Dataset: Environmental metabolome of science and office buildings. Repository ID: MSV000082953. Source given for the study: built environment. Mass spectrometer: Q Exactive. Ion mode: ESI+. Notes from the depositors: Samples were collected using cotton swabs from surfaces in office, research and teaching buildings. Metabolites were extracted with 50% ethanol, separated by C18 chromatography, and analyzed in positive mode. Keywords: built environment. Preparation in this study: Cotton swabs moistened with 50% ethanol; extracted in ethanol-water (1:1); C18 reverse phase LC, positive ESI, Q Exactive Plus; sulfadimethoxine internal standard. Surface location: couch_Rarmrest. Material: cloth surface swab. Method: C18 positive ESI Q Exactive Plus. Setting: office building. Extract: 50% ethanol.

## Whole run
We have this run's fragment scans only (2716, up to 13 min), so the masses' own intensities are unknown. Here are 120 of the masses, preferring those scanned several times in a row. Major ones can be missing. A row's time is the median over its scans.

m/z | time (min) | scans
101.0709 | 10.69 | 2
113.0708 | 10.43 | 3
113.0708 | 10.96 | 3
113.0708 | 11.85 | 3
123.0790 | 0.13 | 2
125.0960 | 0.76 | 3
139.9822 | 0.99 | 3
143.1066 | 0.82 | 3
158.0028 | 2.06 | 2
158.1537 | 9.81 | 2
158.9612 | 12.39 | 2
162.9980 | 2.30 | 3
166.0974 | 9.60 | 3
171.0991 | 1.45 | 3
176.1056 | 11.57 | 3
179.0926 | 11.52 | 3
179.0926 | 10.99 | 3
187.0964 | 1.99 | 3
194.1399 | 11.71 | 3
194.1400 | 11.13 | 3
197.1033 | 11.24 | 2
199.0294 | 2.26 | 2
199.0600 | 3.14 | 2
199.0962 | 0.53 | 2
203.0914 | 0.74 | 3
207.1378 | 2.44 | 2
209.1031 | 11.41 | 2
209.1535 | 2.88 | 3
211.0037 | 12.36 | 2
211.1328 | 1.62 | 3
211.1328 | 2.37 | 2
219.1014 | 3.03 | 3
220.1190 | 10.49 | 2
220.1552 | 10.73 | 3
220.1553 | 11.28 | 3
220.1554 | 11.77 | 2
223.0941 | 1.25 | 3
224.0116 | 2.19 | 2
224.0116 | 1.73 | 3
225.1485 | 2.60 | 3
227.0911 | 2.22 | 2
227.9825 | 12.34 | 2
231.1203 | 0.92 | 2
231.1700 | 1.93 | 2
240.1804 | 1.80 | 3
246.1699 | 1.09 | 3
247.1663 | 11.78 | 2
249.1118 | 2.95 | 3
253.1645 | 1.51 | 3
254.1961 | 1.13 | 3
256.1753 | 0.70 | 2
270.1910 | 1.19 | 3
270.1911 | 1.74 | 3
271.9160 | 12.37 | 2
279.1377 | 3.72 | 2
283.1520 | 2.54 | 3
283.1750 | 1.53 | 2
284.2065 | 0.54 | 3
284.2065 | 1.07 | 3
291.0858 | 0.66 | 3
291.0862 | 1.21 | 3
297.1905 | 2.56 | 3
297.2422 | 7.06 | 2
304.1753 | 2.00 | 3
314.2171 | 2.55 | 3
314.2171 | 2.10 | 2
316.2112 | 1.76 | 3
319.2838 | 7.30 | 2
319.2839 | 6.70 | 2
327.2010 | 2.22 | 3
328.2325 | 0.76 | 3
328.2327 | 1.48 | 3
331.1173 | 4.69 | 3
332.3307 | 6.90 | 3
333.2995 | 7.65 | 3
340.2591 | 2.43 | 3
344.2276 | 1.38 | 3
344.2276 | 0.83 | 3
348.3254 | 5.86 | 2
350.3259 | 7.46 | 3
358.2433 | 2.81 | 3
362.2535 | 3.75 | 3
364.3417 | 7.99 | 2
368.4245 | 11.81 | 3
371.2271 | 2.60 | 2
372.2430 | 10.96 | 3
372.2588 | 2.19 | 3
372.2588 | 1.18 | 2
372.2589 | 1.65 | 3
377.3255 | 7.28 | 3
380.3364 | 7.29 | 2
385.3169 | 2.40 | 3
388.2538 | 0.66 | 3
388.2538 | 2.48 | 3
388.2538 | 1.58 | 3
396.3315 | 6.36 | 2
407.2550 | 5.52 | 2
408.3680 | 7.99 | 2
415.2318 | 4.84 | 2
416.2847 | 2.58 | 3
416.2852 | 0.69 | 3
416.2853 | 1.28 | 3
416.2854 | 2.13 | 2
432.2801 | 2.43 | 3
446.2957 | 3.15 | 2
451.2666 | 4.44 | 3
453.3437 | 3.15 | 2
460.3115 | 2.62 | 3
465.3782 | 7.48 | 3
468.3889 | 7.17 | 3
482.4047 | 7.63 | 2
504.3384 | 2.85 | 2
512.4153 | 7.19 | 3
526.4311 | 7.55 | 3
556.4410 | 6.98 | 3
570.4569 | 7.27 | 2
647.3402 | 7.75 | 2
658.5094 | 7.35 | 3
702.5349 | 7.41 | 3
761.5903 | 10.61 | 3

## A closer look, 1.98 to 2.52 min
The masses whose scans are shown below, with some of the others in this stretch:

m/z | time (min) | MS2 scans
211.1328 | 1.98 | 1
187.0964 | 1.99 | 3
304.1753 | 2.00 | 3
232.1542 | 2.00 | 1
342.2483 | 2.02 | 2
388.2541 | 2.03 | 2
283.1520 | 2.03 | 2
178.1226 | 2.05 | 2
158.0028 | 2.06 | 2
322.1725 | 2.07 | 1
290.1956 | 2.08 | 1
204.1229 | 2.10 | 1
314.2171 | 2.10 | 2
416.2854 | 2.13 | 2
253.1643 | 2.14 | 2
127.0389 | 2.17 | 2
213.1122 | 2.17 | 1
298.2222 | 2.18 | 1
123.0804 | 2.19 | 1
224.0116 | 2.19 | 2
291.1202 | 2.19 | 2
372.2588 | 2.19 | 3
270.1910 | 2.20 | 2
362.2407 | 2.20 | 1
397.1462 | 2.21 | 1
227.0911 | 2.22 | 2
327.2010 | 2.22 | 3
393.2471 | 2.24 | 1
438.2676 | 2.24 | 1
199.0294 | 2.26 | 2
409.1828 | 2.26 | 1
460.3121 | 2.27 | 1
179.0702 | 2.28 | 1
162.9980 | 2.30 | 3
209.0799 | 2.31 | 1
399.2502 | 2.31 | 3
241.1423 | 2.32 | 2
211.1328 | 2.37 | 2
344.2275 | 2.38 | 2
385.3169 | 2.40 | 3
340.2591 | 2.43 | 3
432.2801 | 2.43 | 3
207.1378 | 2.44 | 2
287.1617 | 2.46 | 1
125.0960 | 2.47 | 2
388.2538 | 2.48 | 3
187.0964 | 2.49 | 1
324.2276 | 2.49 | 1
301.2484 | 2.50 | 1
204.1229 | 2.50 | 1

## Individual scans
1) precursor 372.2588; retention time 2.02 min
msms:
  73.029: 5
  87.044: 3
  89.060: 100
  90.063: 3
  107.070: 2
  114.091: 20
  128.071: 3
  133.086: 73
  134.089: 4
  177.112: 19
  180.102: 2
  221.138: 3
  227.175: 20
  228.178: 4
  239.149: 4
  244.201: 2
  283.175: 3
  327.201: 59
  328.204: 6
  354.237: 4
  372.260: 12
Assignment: The ion is C16H38NO8+. Estimated probability 0.96. Class: Organooxygen compounds.
Peak assignments:
  372.260 = precursor
  327.201 = C14H31O8+
  239.149 = C10H23O6+
  177.112 = C8H17O4+
  133.086 = C6H13O3+
  89.060 = C4H9O2+
  73.029 = C3H5O2+

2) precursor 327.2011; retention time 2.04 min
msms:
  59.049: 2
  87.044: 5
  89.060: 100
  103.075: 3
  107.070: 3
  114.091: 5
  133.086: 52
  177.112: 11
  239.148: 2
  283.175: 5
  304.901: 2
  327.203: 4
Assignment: [M+H]+ of C14H30O8: heptaethylene glycol, OCCOCCOCCOCCOCCOCCOCCO. Estimated probability 0.98. Class: Organooxygen compounds.
Ranked candidates for C14H30O8 [M+H]+:
  heptaethylene glycol, OCCOCCOCCOCCOCCOCCOCCO 0.98
  other 0.02
Peak assignments:
  327.203 = precursor
  283.175 = C12H27O7+
  177.112 = C8H17O4+ (*CCOCCOCCOCCO)
  133.086 = C6H13O3+ (*CCOCCOCCO)
  89.060 = C4H9O2+ (*CCOCCO)
  87.044 = C4H7O2+

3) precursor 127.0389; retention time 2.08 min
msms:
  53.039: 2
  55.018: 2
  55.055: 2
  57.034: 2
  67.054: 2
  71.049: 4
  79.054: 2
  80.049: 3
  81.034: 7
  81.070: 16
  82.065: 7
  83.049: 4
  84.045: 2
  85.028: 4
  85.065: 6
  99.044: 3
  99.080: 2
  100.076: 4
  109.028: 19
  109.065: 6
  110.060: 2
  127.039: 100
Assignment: The ion is C6H7O3+. Estimated probability 1.00.
Peak assignments:
  127.039 = precursor
  109.028 = C6H5O2+
  99.044 = C5H7O2+
  85.028 = C4H5O2+
  83.049 = C5H7O+
  81.034 = C5H5O+
  71.049 = C4H7O+
  57.034 = C3H5O+
  55.055 = C4H7+
  55.018 = C3H3O+
  53.039 = C4H5+

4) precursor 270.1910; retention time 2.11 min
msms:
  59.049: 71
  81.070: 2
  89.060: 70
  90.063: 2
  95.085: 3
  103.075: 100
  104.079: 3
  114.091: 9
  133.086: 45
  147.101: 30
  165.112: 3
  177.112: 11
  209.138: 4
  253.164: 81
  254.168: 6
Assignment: [M+NH4]+ of C11H24O6: 2,5,8,11,14-Pentaoxahexadecan-16-ol, COCCOCCOCCOCCOCCO. Estimated probability 0.93. Class: Organooxygen compounds.
Ranked candidates for C11H24O6 [M+NH4]+:
  2,5,8,11,14-Pentaoxahexadecan-16-ol, COCCOCCOCCOCCOCCO 0.93
  other 0.07
Peak assignments:
  253.164 = C11H25O6+
  177.112 = C8H17O4+
  147.101 = C7H15O3+ (*CCOCCOCCOC)
  133.086 = C6H13O3+
  103.075 = C5H11O2+ (*CCOCCOC)
  89.060 = C4H9O2+
  59.049 = C3H7O+

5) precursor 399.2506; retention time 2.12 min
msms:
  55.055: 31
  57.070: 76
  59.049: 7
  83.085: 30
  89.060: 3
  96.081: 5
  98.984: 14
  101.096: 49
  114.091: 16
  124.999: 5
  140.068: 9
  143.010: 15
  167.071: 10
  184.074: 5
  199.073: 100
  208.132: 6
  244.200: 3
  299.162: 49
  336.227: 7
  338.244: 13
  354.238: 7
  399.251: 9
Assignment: [M+H]+ of C18H39O7P: Tri(butoxyethyl)phosphate, CCCCOCCOP(=O)(OCCOCCCC)OCCOCCCC, or an isomer much like it. Estimated probability 0.94. Class: Organic phosphoric acids and derivatives.
Ranked candidates for C18H39O7P [M+H]+:
  Tri(butoxyethyl)phosphate, CCCCOCCOP(=O)(OCCOCCCC)OCCOCCCC 0.47
  other 0.53
Peak assignments:
  399.251 = precursor
  299.162 = C12H28O6P+
  199.073 = C6H16O5P+
  167.071 = C9H11O3+
  143.010 = C2H8O5P+
  124.999 = C2H6O4P+
  101.096 = C6H13O+
  98.984 = H4O4P+
  83.085 = C6H11+
  59.049 = C3H7O+
  57.070 = C4H9+
  55.055 = C4H7+

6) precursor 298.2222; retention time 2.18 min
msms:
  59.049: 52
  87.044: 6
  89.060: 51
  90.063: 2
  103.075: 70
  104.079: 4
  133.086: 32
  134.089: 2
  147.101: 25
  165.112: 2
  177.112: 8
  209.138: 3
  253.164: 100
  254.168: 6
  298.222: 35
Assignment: Ion C13H32NO6+, likely [M+NH4]+ of C13H28O6; structure open. Estimated probability 0.90.
Peak assignments:
  298.222 = precursor
  253.164 = C11H25O6+
  147.101 = C7H15O3+
  133.086 = C6H13O3+
  103.075 = C5H11O2+
  89.060 = C4H9O2+
  87.044 = C4H7O2+
  59.049 = C3H7O+

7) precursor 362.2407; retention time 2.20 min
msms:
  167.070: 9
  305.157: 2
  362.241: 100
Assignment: [M+Na]+ of C18H33N3O3; best candidate, uncertain: O=C1CCCCCNC(=O)CCCCCNC(=O)CCCCCN1. This ion alone may not settle the call. Estimated probability 0.67.
Peak assignments:
  362.241 = precursor
  167.070 = C9H11O3+

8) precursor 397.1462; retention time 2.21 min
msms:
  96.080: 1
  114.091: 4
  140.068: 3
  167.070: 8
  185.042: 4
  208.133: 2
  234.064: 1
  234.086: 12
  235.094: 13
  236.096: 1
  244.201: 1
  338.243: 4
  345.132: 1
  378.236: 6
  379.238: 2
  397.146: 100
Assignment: Ion C17H26NaO9+, likely [M+Na]+ of C17H26O9; structure open. Estimated probability 0.93.
Peak assignments:
  397.146 = precursor
  235.094 = C11H16NaO4+
  234.086 = C11H15NaO4+•
  185.042 = C6H10NaO5+
  167.070 = C9H11O3+

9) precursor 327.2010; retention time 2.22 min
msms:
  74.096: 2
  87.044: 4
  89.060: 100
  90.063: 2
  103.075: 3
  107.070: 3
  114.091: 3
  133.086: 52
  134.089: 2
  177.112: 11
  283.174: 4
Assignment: [M+H]+ of C14H30O8: heptaethylene glycol, OCCOCCOCCOCCOCCOCCOCCO. Estimated probability 0.97. Class: Organooxygen compounds.
Ranked candidates for C14H30O8 [M+H]+:
  heptaethylene glycol, OCCOCCOCCOCCOCCOCCOCCO 0.97
  other 0.03
Peak assignments:
  177.112 = C8H17O4+ (*CCOCCOCCOCCO)
  133.086 = C6H13O3+ (*CCOCCOCCO)
  89.060 = C4H9O2+ (*CCOCCO)

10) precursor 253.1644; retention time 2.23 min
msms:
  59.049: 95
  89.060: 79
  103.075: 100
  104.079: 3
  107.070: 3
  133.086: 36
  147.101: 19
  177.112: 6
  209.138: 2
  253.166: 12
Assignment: Appears at about the same time as scan 4, and the two masses fit one molecule, C11H24O6, as [M+NH4]+ there and [M+H]+ here. [M+H]+, C11H24O6, O(CCOCCOC)CCOCCOCCO, 2,5,8,11,14-Pentaoxahexadecan-16-ol [level 2]. Class: Organic oxygen compounds > Organooxygen compounds.
Peak assignments:
  253.166 = precursor
  177.112 = C8H17O4+
  147.101 = C7H15O3+ (*CCOCCOCCOC)
  133.086 = C6H13O3+
  103.075 = C5H11O2+ (*CCOCCOC)
  89.060 = C4H9O2+
  59.049 = C3H7O+

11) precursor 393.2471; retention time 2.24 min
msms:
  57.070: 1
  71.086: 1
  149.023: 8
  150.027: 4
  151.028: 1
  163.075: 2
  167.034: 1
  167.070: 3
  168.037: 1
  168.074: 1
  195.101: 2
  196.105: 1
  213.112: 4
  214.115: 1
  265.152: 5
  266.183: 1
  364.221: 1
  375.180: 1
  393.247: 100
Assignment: Small ions: 71.086 C5H11+, 57.070 C4H9+. Formula: undetermined. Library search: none.

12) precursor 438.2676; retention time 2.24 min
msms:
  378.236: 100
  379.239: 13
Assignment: Tentative composition C18H41NNaO9+. This ion alone may not settle the call. Some main peaks are unassigned, so the spectrum may be mixed.

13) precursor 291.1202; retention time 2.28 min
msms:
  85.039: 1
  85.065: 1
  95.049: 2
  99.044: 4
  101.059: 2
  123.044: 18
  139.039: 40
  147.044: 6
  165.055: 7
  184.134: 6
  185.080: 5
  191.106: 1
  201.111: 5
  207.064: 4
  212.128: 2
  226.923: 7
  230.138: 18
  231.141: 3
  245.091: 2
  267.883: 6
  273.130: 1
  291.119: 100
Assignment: Comes out with scan 4, and the two masses fit one molecule, C11H24O6, as [M+NH4]+ there and [M+K]+ here. Going by this scan only: Tentative composition C14H20NaO5+. This ion alone may not settle the call. Estimated probability 0.71.
Peak assignments:
  291.119 = precursor
  201.111 = C10H17O4+
  185.080 = C9H13O4+
  165.055 = C9H9O3+
  147.044 = C9H7O2+
  139.039 = C7H7O3+
  123.044 = C7H7O2+
  99.044 = C5H7O2+
  95.049 = C6H7O+

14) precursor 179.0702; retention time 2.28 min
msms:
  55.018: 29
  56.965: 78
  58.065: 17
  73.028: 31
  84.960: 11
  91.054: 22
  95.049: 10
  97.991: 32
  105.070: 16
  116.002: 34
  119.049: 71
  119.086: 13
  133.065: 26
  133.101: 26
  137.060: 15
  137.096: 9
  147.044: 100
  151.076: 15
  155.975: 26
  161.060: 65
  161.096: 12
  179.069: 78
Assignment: Ion C10H11O3+, likely [M+H]+ of C10H10O3; structure open. Estimated probability 0.96.
Ranked candidates for C10H10O3 [M+H]+:
  Coniferyl aldehyde, COc1cc(C=CC=O)ccc1O 0.16
  3-(3-hydroxy-4-methoxyphenyl)prop-2-enal, COc1ccc(C=CC=O)cc1O 0.05
  Methyl 4-hydroxycinnamate, COC(=O)C=Cc1ccc(O)cc1 0.05
  other 0.74
Peak assignments:
  179.069 = precursor
  161.060 = C10H9O2+
  151.076 = C9H11O2+
  147.044 = C9H7O2+
  137.060 = C8H9O2+
  133.065 = C9H9O+
  119.049 = C8H7O+
  105.070 = C8H9+
  95.049 = C6H7O+
  91.054 = C7H7+
  73.028 = C3H5O2+
  55.018 = C3H3O+

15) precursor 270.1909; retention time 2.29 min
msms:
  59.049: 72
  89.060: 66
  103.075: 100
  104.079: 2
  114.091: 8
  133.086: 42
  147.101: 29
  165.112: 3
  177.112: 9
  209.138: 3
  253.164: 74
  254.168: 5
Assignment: [M+NH4]+ of C11H24O6: 2,5,8,11,14-Pentaoxahexadecan-16-ol, COCCOCCOCCOCCOCCO. Estimated probability 0.93. Class: Organooxygen compounds.
Ranked candidates for C11H24O6 [M+NH4]+:
  2,5,8,11,14-Pentaoxahexadecan-16-ol, COCCOCCOCCOCCOCCO 0.93
  other 0.07
Peak assignments:
  253.164 = C11H25O6+
  177.112 = C8H17O4+
  147.101 = C7H15O3+ (*CCOCCOCCOC)
  133.086 = C6H13O3+
  103.075 = C5H11O2+ (*CCOCCOC)
  89.060 = C4H9O2+
  59.049 = C3H7O+

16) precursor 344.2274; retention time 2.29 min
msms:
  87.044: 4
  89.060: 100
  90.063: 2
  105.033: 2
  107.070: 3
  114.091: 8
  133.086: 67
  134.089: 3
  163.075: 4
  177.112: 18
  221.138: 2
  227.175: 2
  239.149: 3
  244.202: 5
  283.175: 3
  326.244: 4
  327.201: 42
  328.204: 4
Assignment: [M+NH4]+ of C14H30O8: heptaethylene glycol, OCCOCCOCCOCCOCCOCCOCCO. Estimated probability 0.96. Class: Organooxygen compounds.
Ranked candidates for C14H30O8 [M+NH4]+:
  heptaethylene glycol, OCCOCCOCCOCCOCCOCCOCCO 0.96
  other 0.04
Peak assignments:
  327.201 = C14H31O8+
  177.112 = C8H17O4+ (*CCOCCOCCOCCO)
  133.086 = C6H13O3+ (*CCOCCOCCO)
  89.060 = C4H9O2+ (*CCOCCO)
  87.044 = C4H7O2+

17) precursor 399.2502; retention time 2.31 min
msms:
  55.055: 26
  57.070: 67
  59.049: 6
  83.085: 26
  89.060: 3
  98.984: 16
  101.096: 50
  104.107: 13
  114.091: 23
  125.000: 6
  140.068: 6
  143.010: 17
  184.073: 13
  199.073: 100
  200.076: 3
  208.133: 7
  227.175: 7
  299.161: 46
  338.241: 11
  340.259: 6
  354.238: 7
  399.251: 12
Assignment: [M+H]+ of C18H39O7P: Tri(butoxyethyl)phosphate, CCCCOCCOP(=O)(OCCOCCCC)OCCOCCCC, or an isomer much like it. Estimated probability 0.93. Class: Organic phosphoric acids and derivatives.
Ranked candidates for C18H39O7P [M+H]+:
  Tri(butoxyethyl)phosphate, CCCCOCCOP(=O)(OCCOCCCC)OCCOCCCC 0.47
  other 0.53
Peak assignments:
  399.251 = precursor
  299.161 = C12H28O6P+
  199.073 = C6H16O5P+
  143.010 = C2H8O5P+
  125.000 = C2H6O4P+
  101.096 = C6H13O+
  98.984 = H4O4P+
  83.085 = C6H11+
  59.049 = C3H7O+
  57.070 = C4H9+
  55.055 = C4H7+

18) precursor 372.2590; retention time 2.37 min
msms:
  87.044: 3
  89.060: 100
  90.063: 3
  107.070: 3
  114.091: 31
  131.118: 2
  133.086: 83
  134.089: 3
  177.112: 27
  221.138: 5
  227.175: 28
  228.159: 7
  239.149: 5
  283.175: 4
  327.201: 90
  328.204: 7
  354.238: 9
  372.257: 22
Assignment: The ion is C16H38NO8+. Estimated probability 0.96. Class: Organooxygen compounds.
Peak assignments:
  372.257 = precursor
  327.201 = C14H31O8+
  239.149 = C10H23O6+
  177.112 = C8H17O4+
  133.086 = C6H13O3+
  89.060 = C4H9O2+

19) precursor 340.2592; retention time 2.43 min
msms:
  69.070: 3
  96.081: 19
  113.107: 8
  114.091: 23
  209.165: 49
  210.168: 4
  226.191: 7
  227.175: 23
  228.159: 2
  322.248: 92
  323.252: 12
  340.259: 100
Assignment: The ion is C18H34N3O3+. Estimated probability 0.99. Class: Lactams.
Peak assignments:
  340.259 = precursor
  322.248 = C18H32N3O2+
  227.175 = C12H23N2O2+
  226.191 = C12H24N3O+
  209.165 = C12H21N2O+
  114.091 = C6H12NO+
  113.107 = C6H13N2+
  96.081 = C6H10N+

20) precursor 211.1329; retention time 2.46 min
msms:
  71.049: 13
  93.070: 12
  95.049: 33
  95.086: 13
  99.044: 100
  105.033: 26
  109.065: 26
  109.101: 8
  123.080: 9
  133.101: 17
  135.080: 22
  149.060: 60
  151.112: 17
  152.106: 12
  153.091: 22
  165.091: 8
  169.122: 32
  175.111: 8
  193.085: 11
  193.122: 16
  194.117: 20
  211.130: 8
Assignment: The ion is C12H19O3+. Estimated probability 1.00.
Peak assignments:
  193.122 = C12H17O2+
  175.111 = C12H15O+
  169.122 = C10H17O2+
  165.091 = C10H13O2+
  153.091 = C9H13O2+
  151.112 = C10H15O+
  149.060 = C9H9O2+
  135.080 = C9H11O+
  133.101 = C10H13+
  123.080 = C8H11O+
  109.101 = C8H13+
  109.065 = C7H9O+
  105.033 = C7H5O+
  99.044 = C5H7O2+
  95.086 = C7H11+
  95.049 = C6H7O+
  93.070 = C7H9+
  71.049 = C4H7O+

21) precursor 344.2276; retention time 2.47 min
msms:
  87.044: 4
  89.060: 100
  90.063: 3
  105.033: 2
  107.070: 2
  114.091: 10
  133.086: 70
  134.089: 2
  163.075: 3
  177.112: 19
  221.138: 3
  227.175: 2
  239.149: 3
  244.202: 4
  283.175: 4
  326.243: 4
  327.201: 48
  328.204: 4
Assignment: [M+NH4]+ of C14H30O8: heptaethylene glycol, OCCOCCOCCOCCOCCOCCOCCO. Estimated probability 0.95. Class: Organooxygen compounds.
Ranked candidates for C14H30O8 [M+NH4]+:
  heptaethylene glycol, OCCOCCOCCOCCOCCOCCOCCO 0.95
  other 0.05
Peak assignments:
  327.201 = C14H31O8+
  177.112 = C8H17O4+ (*CCOCCOCCOCCO)
  133.086 = C6H13O3+ (*CCOCCOCCO)
  89.060 = C4H9O2+ (*CCOCCO)

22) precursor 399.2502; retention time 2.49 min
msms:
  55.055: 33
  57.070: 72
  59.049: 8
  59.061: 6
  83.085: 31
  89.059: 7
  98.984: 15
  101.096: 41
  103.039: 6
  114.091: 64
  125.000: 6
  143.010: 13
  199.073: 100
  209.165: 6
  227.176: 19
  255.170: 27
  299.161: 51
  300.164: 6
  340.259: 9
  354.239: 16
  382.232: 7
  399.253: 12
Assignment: [M+H]+ of C18H39O7P: Tri(butoxyethyl)phosphate, CCCCOCCOP(=O)(OCCOCCCC)OCCOCCCC, or an isomer much like it. Estimated probability 0.91. Class: Organic phosphoric acids and derivatives.
Ranked candidates for C18H39O7P [M+H]+:
  Tri(butoxyethyl)phosphate, CCCCOCCOP(=O)(OCCOCCCC)OCCOCCCC 0.46
  other 0.54
Peak assignments:
  399.253 = precursor
  299.161 = C12H28O6P+
  199.073 = C6H16O5P+
  143.010 = C2H8O5P+
  125.000 = C2H6O4P+
  103.039 = C4H7O3+
  101.096 = C6H13O+
  98.984 = H4O4P+
  89.059 = C4H9O2+
  83.085 = C6H11+
  59.049 = C3H7O+
  57.070 = C4H9+
  55.055 = C4H7+

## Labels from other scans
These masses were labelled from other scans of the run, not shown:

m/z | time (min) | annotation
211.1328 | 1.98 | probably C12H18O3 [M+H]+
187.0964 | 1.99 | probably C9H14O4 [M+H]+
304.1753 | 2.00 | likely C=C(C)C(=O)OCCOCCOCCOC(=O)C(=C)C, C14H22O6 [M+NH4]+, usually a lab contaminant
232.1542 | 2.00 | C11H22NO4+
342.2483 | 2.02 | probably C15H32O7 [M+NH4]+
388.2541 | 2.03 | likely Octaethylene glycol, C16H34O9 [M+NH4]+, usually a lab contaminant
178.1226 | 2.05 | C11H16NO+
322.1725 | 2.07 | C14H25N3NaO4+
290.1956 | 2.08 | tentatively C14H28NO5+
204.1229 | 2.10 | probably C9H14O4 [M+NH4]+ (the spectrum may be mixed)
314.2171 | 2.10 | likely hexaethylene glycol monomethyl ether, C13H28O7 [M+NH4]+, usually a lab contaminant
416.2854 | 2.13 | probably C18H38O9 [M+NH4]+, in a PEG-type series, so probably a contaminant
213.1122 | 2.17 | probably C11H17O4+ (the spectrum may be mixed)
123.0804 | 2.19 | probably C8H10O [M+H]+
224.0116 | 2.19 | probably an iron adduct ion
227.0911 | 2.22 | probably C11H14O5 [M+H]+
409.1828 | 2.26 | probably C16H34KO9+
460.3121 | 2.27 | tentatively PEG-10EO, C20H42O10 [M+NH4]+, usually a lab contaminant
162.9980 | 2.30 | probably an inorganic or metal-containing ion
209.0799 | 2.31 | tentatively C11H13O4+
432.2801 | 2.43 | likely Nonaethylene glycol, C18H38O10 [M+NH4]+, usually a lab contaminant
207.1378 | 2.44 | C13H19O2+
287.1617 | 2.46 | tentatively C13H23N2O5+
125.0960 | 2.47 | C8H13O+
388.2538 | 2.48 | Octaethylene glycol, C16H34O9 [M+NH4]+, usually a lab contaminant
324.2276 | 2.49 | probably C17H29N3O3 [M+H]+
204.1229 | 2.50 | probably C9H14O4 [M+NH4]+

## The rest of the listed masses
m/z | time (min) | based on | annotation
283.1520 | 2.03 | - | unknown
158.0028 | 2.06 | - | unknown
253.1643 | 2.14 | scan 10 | putatively 2,5,8,11,14-Pentaoxahexadecan-16-ol, C11H24O6 [M+H]+, usually a lab contaminant
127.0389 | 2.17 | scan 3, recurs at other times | C6H7O3+ (perhaps background, or a peak's tail)
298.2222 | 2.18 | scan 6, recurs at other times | probably C13H28O6 [M+NH4]+ (perhaps background, or a peak's tail)
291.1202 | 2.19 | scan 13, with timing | tentatively C14H20NaO5+, though it may just be [M+K]+ of the molecule that gives 253.1643 (putatively 2,5,8,11,14-Pentaoxahexadecan-16-ol), usually a lab contaminant
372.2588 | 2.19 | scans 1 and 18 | C16H38NO8+, in a PEG-type series, so probably a contaminant
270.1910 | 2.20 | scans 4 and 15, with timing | probably [M+NH4]+ of the molecule that gives 253.1643 (putatively 2,5,8,11,14-Pentaoxahexadecan-16-ol), usually a lab contaminant
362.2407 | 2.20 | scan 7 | tentatively O=C1CCCCCNC(=O)CCCCCNC(=O)CCCCCN1, C18H33N3O3 [M+Na]+, usually a lab contaminant
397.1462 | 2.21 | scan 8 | probably C17H26O9 [M+Na]+
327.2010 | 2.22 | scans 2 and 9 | heptaethylene glycol, C14H30O8 [M+H]+, usually a lab contaminant
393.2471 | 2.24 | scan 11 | unknown
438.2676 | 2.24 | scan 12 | tentatively C18H41NNaO9+ (the spectrum may be mixed)
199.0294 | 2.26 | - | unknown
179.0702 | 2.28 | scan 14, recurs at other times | probably C10H10O3 [M+H]+ (perhaps background, or a peak's tail)
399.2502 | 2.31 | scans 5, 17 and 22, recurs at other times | Tri(butoxyethyl)phosphate or an isomer, C18H39O7P [M+H]+, usually a lab contaminant (perhaps background, or a peak's tail)
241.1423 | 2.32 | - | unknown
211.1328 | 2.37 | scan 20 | C12H19O3+
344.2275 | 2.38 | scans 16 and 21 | heptaethylene glycol, C14H30O8 [M+NH4]+, usually a lab contaminant
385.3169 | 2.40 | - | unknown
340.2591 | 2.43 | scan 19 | C18H34N3O3+
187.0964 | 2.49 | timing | probably [M+H]+ of the molecule that gives 204.1229 (C9H14O4)
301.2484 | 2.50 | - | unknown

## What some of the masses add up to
- At 2.14 min, 2 masses probably come from one molecule, putatively 2,5,8,11,14-Pentaoxahexadecan-16-ol (C11H24O6), usually a lab contaminant: 253.1643 [M+H]+ and 270.1910 [M+NH4]+.
- At 2.50 min, 2 masses probably come from one molecule, C9H14O4: 204.1229 [M+NH4]+ and 187.0964 [M+H]+.